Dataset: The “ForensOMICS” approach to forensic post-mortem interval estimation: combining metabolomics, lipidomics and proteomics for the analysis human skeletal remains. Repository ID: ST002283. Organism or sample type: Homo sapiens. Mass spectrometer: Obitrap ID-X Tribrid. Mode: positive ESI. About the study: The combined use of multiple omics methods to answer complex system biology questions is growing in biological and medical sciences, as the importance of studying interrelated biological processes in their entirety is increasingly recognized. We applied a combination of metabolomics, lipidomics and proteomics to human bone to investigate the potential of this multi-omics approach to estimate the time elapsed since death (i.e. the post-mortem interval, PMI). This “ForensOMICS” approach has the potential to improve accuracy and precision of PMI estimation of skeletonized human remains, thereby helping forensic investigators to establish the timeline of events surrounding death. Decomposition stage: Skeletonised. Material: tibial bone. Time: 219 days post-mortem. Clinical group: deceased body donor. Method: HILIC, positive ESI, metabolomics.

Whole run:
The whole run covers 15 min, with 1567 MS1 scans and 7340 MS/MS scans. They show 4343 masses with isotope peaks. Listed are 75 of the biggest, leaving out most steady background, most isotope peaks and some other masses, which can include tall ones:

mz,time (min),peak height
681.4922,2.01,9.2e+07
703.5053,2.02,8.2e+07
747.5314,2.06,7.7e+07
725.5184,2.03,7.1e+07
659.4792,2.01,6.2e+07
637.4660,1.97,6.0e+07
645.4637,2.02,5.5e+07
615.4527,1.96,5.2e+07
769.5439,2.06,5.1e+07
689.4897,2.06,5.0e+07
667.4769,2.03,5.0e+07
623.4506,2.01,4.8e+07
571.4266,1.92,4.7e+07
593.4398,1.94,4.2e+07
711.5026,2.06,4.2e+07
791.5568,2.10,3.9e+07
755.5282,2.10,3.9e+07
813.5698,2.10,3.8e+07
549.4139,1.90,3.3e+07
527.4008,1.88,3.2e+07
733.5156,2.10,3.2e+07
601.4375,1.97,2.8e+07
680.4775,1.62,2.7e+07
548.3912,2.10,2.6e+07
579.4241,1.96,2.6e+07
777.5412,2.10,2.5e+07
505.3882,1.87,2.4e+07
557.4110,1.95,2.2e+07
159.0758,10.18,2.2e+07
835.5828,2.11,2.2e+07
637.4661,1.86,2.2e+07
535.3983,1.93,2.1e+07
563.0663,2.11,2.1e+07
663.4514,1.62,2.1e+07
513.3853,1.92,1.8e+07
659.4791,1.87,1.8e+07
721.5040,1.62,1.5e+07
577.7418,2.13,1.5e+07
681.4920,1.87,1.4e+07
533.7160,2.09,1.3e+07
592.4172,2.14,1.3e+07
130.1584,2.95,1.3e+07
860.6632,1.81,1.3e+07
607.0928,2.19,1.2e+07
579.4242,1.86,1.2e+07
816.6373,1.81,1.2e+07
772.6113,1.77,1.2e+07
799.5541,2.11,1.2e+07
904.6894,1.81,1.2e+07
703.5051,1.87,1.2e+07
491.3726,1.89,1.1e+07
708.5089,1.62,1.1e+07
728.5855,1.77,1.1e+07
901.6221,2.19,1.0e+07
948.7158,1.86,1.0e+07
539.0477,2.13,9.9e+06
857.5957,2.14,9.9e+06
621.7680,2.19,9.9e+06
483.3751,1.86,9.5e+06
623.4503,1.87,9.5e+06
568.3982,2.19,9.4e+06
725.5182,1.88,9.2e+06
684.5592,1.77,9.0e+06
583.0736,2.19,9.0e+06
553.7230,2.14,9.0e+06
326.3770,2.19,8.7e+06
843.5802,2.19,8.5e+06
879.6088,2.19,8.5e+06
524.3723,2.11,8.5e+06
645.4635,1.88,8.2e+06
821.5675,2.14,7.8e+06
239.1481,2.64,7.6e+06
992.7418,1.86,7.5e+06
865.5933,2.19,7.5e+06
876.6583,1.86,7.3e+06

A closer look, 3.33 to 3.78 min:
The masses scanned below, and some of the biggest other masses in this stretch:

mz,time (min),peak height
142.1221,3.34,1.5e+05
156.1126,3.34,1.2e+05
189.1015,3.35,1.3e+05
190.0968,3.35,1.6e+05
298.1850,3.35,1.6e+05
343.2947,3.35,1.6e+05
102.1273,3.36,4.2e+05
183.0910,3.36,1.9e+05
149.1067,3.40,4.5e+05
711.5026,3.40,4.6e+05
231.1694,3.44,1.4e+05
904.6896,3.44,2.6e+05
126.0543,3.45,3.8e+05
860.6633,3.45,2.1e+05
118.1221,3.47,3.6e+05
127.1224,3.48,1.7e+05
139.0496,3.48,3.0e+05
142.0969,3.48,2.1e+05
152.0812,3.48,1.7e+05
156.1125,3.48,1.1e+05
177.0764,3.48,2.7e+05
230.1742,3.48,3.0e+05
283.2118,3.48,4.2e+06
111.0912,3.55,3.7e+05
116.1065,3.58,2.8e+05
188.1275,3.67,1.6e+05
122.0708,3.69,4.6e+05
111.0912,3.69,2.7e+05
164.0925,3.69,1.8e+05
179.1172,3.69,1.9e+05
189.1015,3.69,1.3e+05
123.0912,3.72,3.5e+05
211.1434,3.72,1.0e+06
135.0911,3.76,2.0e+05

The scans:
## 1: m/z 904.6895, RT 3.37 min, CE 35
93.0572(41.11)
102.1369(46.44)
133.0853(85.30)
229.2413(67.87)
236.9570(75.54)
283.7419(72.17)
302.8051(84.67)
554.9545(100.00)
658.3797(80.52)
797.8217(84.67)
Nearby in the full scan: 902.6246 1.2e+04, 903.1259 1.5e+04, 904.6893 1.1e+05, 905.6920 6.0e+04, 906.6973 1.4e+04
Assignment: Best ion formula, uncertain: C46H98NO15+. This scan alone may not settle the call. Much of the strong signal is not assigned to this ion.

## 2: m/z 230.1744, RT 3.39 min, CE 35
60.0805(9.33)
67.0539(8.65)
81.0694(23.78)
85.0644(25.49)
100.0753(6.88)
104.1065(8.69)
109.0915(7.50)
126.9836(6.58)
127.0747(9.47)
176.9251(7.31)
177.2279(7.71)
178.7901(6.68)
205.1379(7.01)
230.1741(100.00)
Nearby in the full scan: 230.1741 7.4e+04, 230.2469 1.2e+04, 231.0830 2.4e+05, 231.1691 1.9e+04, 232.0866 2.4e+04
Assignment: Best ion formula, uncertain: C12H24NO3+.
Assigned peaks: 60.0805: C3H10N+ (C9H14O3 lost); 67.0539: C5H7+ (C7H17NO3 lost); 81.0694: C6H9+ (C6H15NO3 lost); 85.0644: C5H9O+ (C7H15NO2 lost); 100.0753: C5H10NO+ (C7H14O2 lost); 104.1065: C5H14NO+ (C7H10O2 lost); 127.0747: C7H11O2+ (C5H13NO lost); 230.1741: C12H24NO3+ (precursor)

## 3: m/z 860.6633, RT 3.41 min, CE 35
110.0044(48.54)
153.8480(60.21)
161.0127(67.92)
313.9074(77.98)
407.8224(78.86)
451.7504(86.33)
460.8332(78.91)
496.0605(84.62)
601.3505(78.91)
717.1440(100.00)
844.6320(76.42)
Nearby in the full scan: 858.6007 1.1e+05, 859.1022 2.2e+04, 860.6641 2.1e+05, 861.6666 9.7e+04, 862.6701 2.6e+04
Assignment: Best ion formula, uncertain: C44H94NO14+. This scan alone may not settle the call. Much of the strong signal is not assigned to this ion.

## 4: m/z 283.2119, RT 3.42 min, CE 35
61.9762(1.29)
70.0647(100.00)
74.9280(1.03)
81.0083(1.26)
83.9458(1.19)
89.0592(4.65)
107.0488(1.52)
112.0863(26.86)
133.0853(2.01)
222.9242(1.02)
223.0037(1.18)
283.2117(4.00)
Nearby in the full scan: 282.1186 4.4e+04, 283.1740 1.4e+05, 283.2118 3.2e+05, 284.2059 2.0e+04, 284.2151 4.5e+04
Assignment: Formula candidates: C14H27N4O2+ 0.88. Top candidate: [M+H]+ of C14H26N4O2. If C14H27N4O2+: assigned ions: 112.0863 C5H10N3+, 70.0647 C4H8N+.

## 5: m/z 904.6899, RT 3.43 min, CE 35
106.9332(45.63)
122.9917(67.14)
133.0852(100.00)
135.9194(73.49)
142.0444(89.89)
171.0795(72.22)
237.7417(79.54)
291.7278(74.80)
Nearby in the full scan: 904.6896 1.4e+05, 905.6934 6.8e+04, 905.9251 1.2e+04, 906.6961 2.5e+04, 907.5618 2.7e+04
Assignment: Best ion formula, uncertain: C46H98NO15+. This scan alone may not settle the call. Much of the strong signal is not assigned to this ion.

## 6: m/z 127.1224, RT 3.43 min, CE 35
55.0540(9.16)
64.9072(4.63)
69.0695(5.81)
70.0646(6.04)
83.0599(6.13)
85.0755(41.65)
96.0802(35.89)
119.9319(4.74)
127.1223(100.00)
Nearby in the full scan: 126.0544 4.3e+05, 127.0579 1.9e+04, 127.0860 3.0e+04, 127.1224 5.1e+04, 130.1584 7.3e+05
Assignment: Ion C7H15N2+, likely [M+H]+ of C7H14N2; structure open.
Assigned peaks: 55.0540: C4H7+ (C3H8N2 lost); 69.0695: C5H9+ (C2H6N2 lost); 70.0646: C4H8N+ (C3H7N lost); 83.0599: C4H7N2+ (C3H8 lost); 85.0755: C4H9N2+ (C3H6 lost); 96.0802: C6H10N+ (CH5N lost); 127.1223: C7H15N2+ (precursor)
Candidates for C7H14N2 [M+H]+, with the chance of each: N,N'-Diisopropylcarbodiimide, CC(C)N=C=NC(C)C: 0.31; none of these: 0.69

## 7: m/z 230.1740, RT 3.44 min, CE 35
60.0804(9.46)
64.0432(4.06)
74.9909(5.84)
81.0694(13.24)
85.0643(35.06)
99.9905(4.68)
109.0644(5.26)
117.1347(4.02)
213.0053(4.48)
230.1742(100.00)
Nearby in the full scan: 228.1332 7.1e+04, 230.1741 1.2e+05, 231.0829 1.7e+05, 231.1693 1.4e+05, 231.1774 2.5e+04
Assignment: The ion is C12H24NO3+.
Assigned peaks: 60.0804: C3H10N+ (C9H14O3 lost); 81.0694: C6H9+ (C6H15NO3 lost); 85.0643: C5H9O+ (C7H15NO2 lost); 109.0644: C7H9O+; 230.1742: C12H24NO3+ (precursor)

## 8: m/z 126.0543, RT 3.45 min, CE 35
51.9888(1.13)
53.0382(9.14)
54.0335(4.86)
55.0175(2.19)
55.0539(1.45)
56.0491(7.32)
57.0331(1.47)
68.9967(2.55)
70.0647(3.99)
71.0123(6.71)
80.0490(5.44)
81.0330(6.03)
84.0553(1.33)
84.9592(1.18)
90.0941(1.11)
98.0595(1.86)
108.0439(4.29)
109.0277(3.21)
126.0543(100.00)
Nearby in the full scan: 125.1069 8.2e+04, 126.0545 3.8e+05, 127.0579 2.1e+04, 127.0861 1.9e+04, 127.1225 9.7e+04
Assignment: The ion is C6H8NO2+.
Assigned peaks: 53.0382: C4H5+ (C2H3NO2 lost); 54.0335: C3H4N+ (C3H4O2 lost); 55.0175: C3H3O+ (C3H5NO lost); 55.0539: C4H7+ (C2HNO2 lost); 56.0491: C3H6N+ (C3H2O2 lost); 57.0331: C3H5O+ (C3H3NO lost); 68.9967: C3HO2+ (C3H7N lost); 70.0647: C4H8N+ (C2O2 lost); 71.0123: C3H3O2+ (C3H5N lost); 80.0490: C5H6N+ (CH2O2 lost); 81.0330: C5H5O+ (CH3NO lost); 98.0595: C5H8NO+ (CO lost); 108.0439: C6H6NO+ (H2O lost); 109.0277: C6H5O2+ (NH3 lost); 126.0543: C6H8NO2+ (precursor)

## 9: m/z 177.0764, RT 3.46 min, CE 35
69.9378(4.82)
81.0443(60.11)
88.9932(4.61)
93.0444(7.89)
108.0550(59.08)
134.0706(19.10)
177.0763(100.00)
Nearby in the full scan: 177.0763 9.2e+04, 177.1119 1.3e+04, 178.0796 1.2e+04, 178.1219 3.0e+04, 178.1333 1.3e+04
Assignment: The ion is C8H9N4O+.
Assigned peaks: 81.0443: C4H5N2+ (C4H4N2O lost); 93.0444: C5H5N2+ (C3H4N2O lost); 108.0550: C5H6N3+ (C3H3NO lost); 134.0706: C7H8N3+ (HNCO lost); 177.0763: C8H9N4O+ (precursor)

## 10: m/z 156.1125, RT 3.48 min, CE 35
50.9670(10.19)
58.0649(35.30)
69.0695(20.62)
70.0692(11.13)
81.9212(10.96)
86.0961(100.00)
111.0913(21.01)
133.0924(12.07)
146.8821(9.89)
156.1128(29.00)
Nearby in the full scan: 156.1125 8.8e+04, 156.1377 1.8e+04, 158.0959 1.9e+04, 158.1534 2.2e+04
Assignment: Ion C7H14N3O+, likely [M+H]+ of C7H13N3O; structure open.
Assigned peaks: 58.0649: C3H8N+ (C4H6N2O lost); 69.0695: C5H9+ (C2H5N3O lost); 86.0961: C5H12N+ (C2H2N2O lost); 111.0913: C6H11N2+ (CH3NO lost); 156.1128: C7H14N3O+ (precursor)
Candidates for C7H13N3O [M+H]+, with the chance of each: 2-amino-4-butan-2-yl-1,4-dihydroimidazol-5-one, CCC(C)C1N=C(N)NC1=O: 0.12; none of these: 0.88

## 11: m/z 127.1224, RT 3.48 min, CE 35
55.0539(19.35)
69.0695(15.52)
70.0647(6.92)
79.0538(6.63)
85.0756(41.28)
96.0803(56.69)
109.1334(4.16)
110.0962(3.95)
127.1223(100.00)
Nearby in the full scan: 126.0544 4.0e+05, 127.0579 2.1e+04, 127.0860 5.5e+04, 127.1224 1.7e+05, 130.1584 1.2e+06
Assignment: Ion C7H15N2+, likely [M+H]+ of C7H14N2; structure open.
Assigned peaks: 55.0539: C4H7+ (C3H8N2 lost); 69.0695: C5H9+ (C2H6N2 lost); 70.0647: C4H8N+ (C3H7N lost); 85.0756: C4H9N2+ (C3H6 lost); 96.0803: C6H10N+ (CH5N lost); 110.0962: C7H12N+ (NH3 lost); 127.1223: C7H15N2+ (precursor)

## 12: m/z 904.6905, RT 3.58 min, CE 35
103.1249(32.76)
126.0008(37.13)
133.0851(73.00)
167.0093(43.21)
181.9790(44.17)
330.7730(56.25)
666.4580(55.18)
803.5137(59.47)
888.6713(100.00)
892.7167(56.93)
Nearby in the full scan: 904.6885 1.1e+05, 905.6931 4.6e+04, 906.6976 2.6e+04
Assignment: Best ion formula, uncertain: C46H98NO15+. This scan alone may not settle the call. Much of the strong signal is not assigned to this ion.

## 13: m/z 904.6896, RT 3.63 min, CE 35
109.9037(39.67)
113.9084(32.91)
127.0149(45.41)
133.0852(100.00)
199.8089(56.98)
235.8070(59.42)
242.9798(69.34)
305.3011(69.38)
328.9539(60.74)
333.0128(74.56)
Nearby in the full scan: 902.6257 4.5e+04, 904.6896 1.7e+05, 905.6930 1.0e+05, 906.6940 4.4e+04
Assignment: Best ion formula, uncertain: C46H98NO15+. This scan alone may not settle the call. Much of the strong signal is not assigned to this ion.

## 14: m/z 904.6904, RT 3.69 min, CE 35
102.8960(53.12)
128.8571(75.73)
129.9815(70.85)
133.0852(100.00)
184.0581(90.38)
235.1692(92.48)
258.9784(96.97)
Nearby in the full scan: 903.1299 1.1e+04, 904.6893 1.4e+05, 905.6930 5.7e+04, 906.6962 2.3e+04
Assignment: Best ion formula, uncertain: C46H98NO15+. This scan alone may not settle the call.

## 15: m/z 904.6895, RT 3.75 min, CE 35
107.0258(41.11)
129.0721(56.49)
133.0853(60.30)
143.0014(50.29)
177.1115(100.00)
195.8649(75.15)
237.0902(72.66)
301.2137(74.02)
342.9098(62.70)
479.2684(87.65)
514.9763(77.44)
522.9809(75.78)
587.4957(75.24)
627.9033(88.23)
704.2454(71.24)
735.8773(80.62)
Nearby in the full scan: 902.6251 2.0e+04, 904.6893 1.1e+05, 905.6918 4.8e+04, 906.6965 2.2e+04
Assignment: Best ion formula, uncertain: C46H98NO15+. This scan alone may not settle the call. Much of the strong signal is not assigned to this ion.

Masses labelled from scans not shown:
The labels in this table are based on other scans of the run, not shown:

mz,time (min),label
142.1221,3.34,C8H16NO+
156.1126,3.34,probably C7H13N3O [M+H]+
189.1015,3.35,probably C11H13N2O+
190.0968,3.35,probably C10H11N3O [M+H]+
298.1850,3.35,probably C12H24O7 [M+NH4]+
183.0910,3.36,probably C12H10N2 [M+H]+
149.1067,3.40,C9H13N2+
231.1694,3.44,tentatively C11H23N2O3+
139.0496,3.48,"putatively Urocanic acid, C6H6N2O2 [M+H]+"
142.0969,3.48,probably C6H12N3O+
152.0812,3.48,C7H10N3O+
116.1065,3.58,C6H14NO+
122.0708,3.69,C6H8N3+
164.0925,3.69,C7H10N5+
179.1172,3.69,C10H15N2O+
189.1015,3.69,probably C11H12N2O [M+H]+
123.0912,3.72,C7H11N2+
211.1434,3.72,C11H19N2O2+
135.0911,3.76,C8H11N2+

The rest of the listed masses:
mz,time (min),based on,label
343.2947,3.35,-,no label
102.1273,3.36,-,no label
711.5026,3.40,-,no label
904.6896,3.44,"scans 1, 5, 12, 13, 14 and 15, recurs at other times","tentatively C46H98NO15+ (the spectrum may be mixed) (perhaps background, or a peak's tail)"
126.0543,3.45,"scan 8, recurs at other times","C6H8NO2+ (perhaps background, or a peak's tail)"
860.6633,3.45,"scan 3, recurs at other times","tentatively C44H94NO14+ (the spectrum may be mixed) (perhaps background, or a peak's tail)"
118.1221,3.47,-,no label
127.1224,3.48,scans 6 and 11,probably C7H14N2 [M+H]+
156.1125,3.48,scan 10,probably C7H13N3O [M+H]+
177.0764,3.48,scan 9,C8H9N4O+
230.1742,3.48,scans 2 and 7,tentatively C12H24NO3+
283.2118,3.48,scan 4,no label
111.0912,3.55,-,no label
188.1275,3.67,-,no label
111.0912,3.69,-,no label